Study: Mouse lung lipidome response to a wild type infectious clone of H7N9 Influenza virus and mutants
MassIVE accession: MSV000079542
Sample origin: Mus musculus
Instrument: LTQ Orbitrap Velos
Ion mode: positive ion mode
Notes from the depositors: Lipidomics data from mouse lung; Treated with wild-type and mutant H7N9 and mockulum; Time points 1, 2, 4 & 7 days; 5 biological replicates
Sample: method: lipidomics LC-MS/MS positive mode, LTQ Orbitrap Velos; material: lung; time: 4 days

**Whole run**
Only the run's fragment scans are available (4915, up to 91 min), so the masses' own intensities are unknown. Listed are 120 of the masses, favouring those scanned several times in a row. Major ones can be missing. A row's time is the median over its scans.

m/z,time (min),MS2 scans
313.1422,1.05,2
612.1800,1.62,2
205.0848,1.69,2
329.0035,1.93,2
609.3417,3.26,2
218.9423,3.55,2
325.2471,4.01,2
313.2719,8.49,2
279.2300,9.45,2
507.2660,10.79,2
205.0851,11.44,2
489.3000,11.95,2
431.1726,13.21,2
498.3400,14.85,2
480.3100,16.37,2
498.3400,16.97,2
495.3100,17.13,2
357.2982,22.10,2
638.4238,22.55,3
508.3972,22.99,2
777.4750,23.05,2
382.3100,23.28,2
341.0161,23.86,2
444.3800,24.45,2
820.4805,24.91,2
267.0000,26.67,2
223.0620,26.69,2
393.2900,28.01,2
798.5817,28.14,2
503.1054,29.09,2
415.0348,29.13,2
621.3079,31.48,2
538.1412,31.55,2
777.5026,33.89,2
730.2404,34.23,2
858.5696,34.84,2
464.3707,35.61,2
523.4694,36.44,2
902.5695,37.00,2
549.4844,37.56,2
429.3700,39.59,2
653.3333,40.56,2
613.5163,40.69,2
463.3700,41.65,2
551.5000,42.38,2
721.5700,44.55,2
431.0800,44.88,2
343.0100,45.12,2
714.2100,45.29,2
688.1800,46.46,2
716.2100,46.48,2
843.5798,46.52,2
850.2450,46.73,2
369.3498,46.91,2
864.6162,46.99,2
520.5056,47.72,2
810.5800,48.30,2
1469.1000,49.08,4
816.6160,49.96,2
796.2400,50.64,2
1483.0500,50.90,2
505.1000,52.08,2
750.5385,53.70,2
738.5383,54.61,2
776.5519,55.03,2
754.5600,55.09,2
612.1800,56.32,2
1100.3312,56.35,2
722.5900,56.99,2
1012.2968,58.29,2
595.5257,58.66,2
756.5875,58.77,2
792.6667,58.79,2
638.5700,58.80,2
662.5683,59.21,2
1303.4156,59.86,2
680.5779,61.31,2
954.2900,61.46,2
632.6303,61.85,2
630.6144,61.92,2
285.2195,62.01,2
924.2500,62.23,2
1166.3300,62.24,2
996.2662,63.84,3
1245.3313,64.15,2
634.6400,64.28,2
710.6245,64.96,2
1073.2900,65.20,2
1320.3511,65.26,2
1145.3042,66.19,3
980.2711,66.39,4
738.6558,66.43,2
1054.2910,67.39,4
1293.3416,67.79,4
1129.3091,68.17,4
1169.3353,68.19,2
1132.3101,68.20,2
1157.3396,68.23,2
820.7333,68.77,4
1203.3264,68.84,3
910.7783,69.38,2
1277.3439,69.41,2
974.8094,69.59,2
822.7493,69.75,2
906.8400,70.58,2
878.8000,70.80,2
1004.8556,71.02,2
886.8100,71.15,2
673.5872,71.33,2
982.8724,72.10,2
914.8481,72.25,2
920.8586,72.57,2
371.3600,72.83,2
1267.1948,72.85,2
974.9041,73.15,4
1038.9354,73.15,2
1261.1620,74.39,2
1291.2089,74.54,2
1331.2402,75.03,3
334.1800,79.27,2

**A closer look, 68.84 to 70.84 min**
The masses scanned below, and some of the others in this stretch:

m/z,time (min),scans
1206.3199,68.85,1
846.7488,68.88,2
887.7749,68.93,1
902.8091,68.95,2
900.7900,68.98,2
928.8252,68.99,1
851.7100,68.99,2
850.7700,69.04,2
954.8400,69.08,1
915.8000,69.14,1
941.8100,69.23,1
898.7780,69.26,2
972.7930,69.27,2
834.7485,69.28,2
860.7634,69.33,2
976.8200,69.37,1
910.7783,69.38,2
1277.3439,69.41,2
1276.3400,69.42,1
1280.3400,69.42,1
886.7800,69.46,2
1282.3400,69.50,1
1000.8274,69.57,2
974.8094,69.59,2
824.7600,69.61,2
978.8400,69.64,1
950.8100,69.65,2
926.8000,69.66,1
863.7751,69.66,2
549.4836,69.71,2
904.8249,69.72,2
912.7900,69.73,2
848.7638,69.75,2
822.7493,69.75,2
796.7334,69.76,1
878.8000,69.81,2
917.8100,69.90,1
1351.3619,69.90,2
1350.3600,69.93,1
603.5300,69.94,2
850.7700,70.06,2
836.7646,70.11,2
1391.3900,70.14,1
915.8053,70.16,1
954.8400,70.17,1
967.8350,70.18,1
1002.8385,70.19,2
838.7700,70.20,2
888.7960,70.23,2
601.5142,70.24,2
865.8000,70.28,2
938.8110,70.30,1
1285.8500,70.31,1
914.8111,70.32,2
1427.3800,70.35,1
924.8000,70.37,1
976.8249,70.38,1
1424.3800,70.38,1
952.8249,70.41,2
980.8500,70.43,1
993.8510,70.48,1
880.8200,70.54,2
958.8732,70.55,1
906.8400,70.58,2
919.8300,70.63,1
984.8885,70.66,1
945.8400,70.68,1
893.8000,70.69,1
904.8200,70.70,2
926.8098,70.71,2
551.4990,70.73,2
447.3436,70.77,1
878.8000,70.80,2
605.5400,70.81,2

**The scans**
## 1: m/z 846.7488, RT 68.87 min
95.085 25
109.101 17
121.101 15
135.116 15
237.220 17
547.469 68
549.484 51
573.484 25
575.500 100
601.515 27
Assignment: Level 3: TG 50:3 | C53H96O6 | [M+NH4]+.
Annotated peaks: m/z 95.085 C7H11+ | m/z 109.101 C8H13+ | m/z 121.101 C9H13+ | m/z 135.116 C10H15+ | m/z 237.220 C16H29O+ | m/z 547.469 C35H63O4+ | m/z 549.484 C35H65O4+ | m/z 573.484 C37H65O4+ | m/z 575.500 C37H67O4+ | m/z 601.515 C39H69O4+

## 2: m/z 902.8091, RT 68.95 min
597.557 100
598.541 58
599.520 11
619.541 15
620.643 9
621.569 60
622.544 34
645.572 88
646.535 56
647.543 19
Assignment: Tentative composition C57H108NO6+.
Annotated peaks: m/z 597.557 C41H73O2+ | m/z 599.520 C36H71O6+ | m/z 646.535 C40H72NO5+ | m/z 647.543 C40H73NO5+•

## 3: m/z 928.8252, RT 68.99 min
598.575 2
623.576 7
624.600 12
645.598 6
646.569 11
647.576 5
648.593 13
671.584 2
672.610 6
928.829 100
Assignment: The ion is C59H110NO6+.
Annotated peaks: m/z 598.575 C37H76NO4+ | m/z 623.576 C43H75O2+ | m/z 645.598 C39H81O6+ | m/z 648.593 C41H78NO4+ | m/z 671.584 C43H77NO4+• | m/z 672.610 C40H82NO6+ | m/z 928.829 C59H110NO6+ (precursor)

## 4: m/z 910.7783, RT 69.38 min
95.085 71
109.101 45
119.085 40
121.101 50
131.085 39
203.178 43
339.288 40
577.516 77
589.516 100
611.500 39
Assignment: [M+NH4]+ of TG 55:6, C58H100O6 (rule-based lipid annotation).
Annotated peaks: m/z 95.085 C7H11+ | m/z 109.101 C8H13+ | m/z 119.085 C9H11+ | m/z 121.101 C9H13+ | m/z 131.085 C10H11+ | m/z 203.178 C15H23+ | m/z 339.288 C21H39O3+ | m/z 577.516 C37H69O4+ | m/z 589.516 C38H69O4+ | m/z 611.500 C40H67O4+

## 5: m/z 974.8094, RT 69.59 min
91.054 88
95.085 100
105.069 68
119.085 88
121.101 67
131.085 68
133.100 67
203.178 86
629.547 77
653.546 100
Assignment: triacylglycerol; TG 60:9; C63H104O6; [M+NH4]+.
Annotated peaks: m/z 91.054 C7H7+ | m/z 95.085 C7H11+ | m/z 105.069 C8H9+ | m/z 119.085 C9H11+ | m/z 121.101 C9H13+ | m/z 131.085 C10H11+ | m/z 133.100 C10H13+ | m/z 203.178 C15H23+ | m/z 629.547 C41H73O4+ | m/z 653.546 C43H73O4+

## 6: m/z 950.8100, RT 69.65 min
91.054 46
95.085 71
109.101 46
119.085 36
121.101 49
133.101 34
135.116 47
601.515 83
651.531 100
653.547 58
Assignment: triacylglycerol; TG 58:7; C61H104O6; [M+NH4]+.
Annotated peaks: m/z 91.054 C7H7+ | m/z 95.085 C7H11+ | m/z 109.101 C8H13+ | m/z 119.085 C9H11+ | m/z 121.101 C9H13+ | m/z 133.101 C10H13+ | m/z 135.116 C10H15+ | m/z 601.515 C39H69O4+ | m/z 651.531 C43H71O4+ | m/z 653.547 C43H73O4+

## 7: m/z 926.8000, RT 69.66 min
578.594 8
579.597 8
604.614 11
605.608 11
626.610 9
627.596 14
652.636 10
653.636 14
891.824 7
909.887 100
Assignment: Tentative composition C59H106NO6+. The selected precursor is its M+2 isotope peak.

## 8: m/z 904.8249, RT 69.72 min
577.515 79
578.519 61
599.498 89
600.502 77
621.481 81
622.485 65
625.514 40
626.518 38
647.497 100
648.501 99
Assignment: No annotation.

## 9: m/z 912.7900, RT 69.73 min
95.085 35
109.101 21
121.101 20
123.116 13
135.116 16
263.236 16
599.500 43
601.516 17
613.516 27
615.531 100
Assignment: Likely formula C58H102O6 ([M+NH4]+, ion C58H106NO6+).
Annotated peaks: m/z 95.085 C7H11+ | m/z 109.101 C8H13+ | m/z 121.101 C9H13+ | m/z 123.116 C9H15+ | m/z 135.116 C10H15+ | m/z 263.236 C18H31O+ | m/z 599.500 C39H67O4+ | m/z 601.516 C39H69O4+ | m/z 613.516 C40H69O4+ | m/z 615.531 C40H71O4+

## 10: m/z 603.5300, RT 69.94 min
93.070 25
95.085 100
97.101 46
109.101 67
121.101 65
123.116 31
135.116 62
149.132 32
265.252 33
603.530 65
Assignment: The ion is C39H71O4+.
Annotated peaks: m/z 93.070 C7H9+ | m/z 95.085 C7H11+ | m/z 97.101 C7H13+ | m/z 109.101 C8H13+ | m/z 121.101 C9H13+ | m/z 123.116 C9H15+ | m/z 135.116 C10H15+ | m/z 149.132 C11H17+ | m/z 265.252 C18H33O+ | m/z 603.530 C39H71O4+ (precursor)

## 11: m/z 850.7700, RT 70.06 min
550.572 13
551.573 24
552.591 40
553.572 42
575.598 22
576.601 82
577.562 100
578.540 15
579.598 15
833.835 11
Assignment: Tentative composition C53H102NO6+. The selected precursor is its M+2 isotope peak.

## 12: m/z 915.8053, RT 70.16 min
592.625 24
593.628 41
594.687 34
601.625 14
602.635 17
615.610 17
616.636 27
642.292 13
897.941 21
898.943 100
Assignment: Tentative composition C57H107N2O6+. This ion alone may not settle the call.

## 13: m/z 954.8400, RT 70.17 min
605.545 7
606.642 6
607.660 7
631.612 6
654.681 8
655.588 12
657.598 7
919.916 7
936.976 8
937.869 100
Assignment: Tentative composition C61H112NO6+. Some main peaks are unassigned, so the spectrum may be mixed.

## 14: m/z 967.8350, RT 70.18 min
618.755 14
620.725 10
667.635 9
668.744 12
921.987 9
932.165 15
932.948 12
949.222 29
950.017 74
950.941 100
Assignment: Tentative composition C61H111N2O6+. This ion alone may not settle the call.

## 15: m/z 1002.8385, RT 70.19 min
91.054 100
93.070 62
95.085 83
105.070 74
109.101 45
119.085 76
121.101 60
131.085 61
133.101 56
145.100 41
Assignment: Likely formula C65H108O6 ([M+NH4]+, ion C65H112NO6+). Class: Glycerolipids.
Annotated peaks: m/z 91.054 C7H7+ | m/z 93.070 C7H9+ | m/z 95.085 C7H11+ | m/z 105.070 C8H9+ | m/z 109.101 C8H13+ | m/z 119.085 C9H11+ | m/z 121.101 C9H13+ | m/z 131.085 C10H11+ | m/z 133.101 C10H13+ | m/z 145.100 C11H13+

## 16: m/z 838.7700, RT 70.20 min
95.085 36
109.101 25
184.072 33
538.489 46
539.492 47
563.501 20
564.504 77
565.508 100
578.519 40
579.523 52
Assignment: Fragments with one fitting formula: 109.101 C8H13+, 95.085 C7H11+.

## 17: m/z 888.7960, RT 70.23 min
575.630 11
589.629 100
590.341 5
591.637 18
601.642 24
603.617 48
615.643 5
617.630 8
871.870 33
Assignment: Tentative composition C56H106NO6+.

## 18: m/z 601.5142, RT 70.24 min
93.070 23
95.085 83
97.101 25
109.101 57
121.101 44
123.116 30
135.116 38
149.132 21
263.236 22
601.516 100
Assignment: Likely formula C39H70O5 ([M+H-H2O]+, ion C39H69O4+).
Annotated peaks: m/z 93.070 C7H9+ | m/z 95.085 C7H11+ | m/z 97.101 C7H13+ | m/z 109.101 C8H13+ | m/z 121.101 C9H13+ | m/z 123.116 C9H15+ | m/z 135.116 C10H15+ | m/z 149.132 C11H17+ | m/z 263.236 C18H31O+ | m/z 601.516 C39H69O4+ (precursor)

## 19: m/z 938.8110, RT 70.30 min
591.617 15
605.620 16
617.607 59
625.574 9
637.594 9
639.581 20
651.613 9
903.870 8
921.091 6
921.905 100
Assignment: Tentative composition C60H108NO6+.

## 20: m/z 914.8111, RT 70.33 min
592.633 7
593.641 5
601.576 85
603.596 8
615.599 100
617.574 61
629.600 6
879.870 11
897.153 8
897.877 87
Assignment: Tentative composition C58H108NO6+.

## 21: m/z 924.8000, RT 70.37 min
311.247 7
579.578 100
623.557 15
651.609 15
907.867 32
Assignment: Tentative composition C59H106NO6+. This scan alone may not settle the call.

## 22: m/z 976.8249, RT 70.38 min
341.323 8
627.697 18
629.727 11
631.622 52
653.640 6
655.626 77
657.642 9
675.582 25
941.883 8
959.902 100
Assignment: Tentative composition C63H110NO6+.

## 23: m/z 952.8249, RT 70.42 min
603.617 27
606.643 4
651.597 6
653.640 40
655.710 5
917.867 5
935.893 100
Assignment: The ion is C61H110NO6+. This scan alone may not settle the call. Some main peaks are unassigned, so the spectrum may be mixed.

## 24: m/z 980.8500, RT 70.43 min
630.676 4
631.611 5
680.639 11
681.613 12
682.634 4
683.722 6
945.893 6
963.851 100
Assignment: The ion is C63H112NO6+. The selected precursor is its M+2 isotope peak.

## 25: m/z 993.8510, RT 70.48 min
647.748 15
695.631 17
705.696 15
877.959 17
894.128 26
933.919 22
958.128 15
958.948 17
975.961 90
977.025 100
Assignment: Tentative composition C63H113N2O6+. This ion alone may not settle the call.

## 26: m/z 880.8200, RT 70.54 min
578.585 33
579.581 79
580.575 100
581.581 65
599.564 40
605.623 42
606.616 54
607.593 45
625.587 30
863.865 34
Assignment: Tentative composition C55H108NO6+. The selected precursor is its M+2 isotope peak.

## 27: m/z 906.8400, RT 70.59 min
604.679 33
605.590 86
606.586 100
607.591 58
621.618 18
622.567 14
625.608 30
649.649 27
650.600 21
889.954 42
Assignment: Tentative composition C57H112NO6+.

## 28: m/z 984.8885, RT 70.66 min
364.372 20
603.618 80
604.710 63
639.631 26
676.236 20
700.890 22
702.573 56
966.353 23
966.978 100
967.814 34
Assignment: Tentative composition C63H118NO6+.

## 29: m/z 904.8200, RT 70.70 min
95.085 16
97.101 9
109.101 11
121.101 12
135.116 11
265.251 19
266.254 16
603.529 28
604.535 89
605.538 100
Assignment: Tentative composition C57H108NO6+. Class: Glycerolipids. The selected precursor is its M+2 isotope peak.

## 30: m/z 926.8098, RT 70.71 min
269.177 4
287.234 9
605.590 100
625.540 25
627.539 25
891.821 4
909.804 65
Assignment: The ion is C59H108NO6+. Class: Glycerolipids. This scan alone may not settle the call.
Annotated peaks: m/z 605.590 C43H75N+• | m/z 625.540 C38H73O6+

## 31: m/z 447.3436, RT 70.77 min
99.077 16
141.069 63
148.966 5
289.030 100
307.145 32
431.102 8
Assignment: Tentative composition C28H47O4+. Some main peaks are unassigned, so the spectrum may be mixed.

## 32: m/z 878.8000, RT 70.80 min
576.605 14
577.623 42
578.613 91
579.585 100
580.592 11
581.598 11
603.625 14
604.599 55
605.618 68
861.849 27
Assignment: Tentative composition C55H106NO6+. The selected precursor is its M+2 isotope peak.

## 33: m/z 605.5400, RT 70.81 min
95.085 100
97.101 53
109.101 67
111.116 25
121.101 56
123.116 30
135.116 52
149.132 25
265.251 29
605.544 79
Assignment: Fragments with one fitting formula: 149.132 C11H17+, 135.116 C10H15+, 123.116 C9H15+, 121.101 C9H13+, 111.116 C8H15+, 109.101 C8H13+, 97.101 C7H13+, 95.085 C7H11+. Tentative formulas, best first: C34H73N2O6+, score 0.13.

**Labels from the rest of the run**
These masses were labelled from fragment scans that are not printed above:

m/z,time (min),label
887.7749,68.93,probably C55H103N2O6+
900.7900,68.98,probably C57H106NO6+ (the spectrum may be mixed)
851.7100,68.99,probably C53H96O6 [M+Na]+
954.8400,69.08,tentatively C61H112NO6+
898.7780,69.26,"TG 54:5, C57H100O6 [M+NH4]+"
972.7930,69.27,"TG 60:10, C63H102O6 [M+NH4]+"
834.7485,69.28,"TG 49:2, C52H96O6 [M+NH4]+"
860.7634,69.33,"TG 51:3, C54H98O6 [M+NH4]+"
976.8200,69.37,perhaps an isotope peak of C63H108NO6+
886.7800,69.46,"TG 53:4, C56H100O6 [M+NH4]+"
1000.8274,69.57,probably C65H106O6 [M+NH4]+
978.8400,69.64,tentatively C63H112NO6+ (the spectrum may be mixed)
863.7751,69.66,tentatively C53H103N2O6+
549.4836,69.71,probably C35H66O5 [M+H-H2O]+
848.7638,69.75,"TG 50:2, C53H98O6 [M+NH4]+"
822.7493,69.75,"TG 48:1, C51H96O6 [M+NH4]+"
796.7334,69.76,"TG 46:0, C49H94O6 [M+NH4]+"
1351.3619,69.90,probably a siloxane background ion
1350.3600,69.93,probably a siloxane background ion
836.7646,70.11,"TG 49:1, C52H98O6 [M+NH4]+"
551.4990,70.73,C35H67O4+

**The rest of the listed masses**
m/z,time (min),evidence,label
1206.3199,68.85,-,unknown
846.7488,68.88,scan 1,"TG 50:3, C53H96O6 [M+NH4]+"
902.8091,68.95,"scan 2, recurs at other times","tentatively C57H108NO6+ (perhaps background, or a peak's tail)"
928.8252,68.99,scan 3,C59H110NO6+
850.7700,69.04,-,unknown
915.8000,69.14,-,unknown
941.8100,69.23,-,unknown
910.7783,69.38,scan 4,"TG 55:6, C58H100O6 [M+NH4]+"
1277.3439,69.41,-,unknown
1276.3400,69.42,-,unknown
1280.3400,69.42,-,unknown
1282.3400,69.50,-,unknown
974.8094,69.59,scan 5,"TG 60:9, C63H104O6 [M+NH4]+"
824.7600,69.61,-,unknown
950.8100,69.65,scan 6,"TG 58:7, C61H104O6 [M+NH4]+"
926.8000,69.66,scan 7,perhaps an isotope peak of C59H106NO6+
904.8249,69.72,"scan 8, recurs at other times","unknown (perhaps background, or a peak's tail)"
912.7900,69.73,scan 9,probably C58H102O6 [M+NH4]+
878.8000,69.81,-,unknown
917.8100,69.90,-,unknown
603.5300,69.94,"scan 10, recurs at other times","C39H71O4+ (perhaps background, or a peak's tail)"
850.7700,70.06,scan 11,perhaps an isotope peak of C53H102NO6+
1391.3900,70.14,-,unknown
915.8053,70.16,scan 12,tentatively C57H107N2O6+
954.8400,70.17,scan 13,tentatively C61H112NO6+ (the spectrum may be mixed)
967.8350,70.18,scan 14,tentatively C61H111N2O6+
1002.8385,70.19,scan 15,probably C65H108O6 [M+NH4]+
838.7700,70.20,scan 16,unknown
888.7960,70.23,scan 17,tentatively C56H106NO6+
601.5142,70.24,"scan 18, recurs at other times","probably C39H70O5 [M+H-H2O]+ (perhaps background, or a peak's tail)"
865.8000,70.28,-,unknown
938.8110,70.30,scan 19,tentatively C60H108NO6+
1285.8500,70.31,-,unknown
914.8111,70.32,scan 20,tentatively C58H108NO6+
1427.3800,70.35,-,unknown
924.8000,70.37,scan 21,tentatively C59H106NO6+
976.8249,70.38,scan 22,tentatively C63H110NO6+
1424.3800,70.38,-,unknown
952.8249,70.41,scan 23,probably C61H110NO6+ (the spectrum may be mixed)
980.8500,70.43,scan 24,perhaps an isotope peak of C63H112NO6+
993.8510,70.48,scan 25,tentatively C63H113N2O6+
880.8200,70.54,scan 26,perhaps an isotope peak of C55H108NO6+
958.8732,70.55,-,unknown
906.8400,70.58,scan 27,tentatively C57H112NO6+
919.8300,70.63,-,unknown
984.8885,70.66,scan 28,tentatively C63H118NO6+
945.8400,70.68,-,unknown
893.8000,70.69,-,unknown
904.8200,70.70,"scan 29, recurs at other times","perhaps an isotope peak of C57H108NO6+ (perhaps background, or a peak's tail)"
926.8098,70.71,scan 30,probably C59H108NO6+
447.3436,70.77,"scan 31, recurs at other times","tentatively C28H47O4+ (the spectrum may be mixed) (perhaps background, or a peak's tail)"
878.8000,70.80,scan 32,perhaps an isotope peak of C55H106NO6+
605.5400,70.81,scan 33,unknown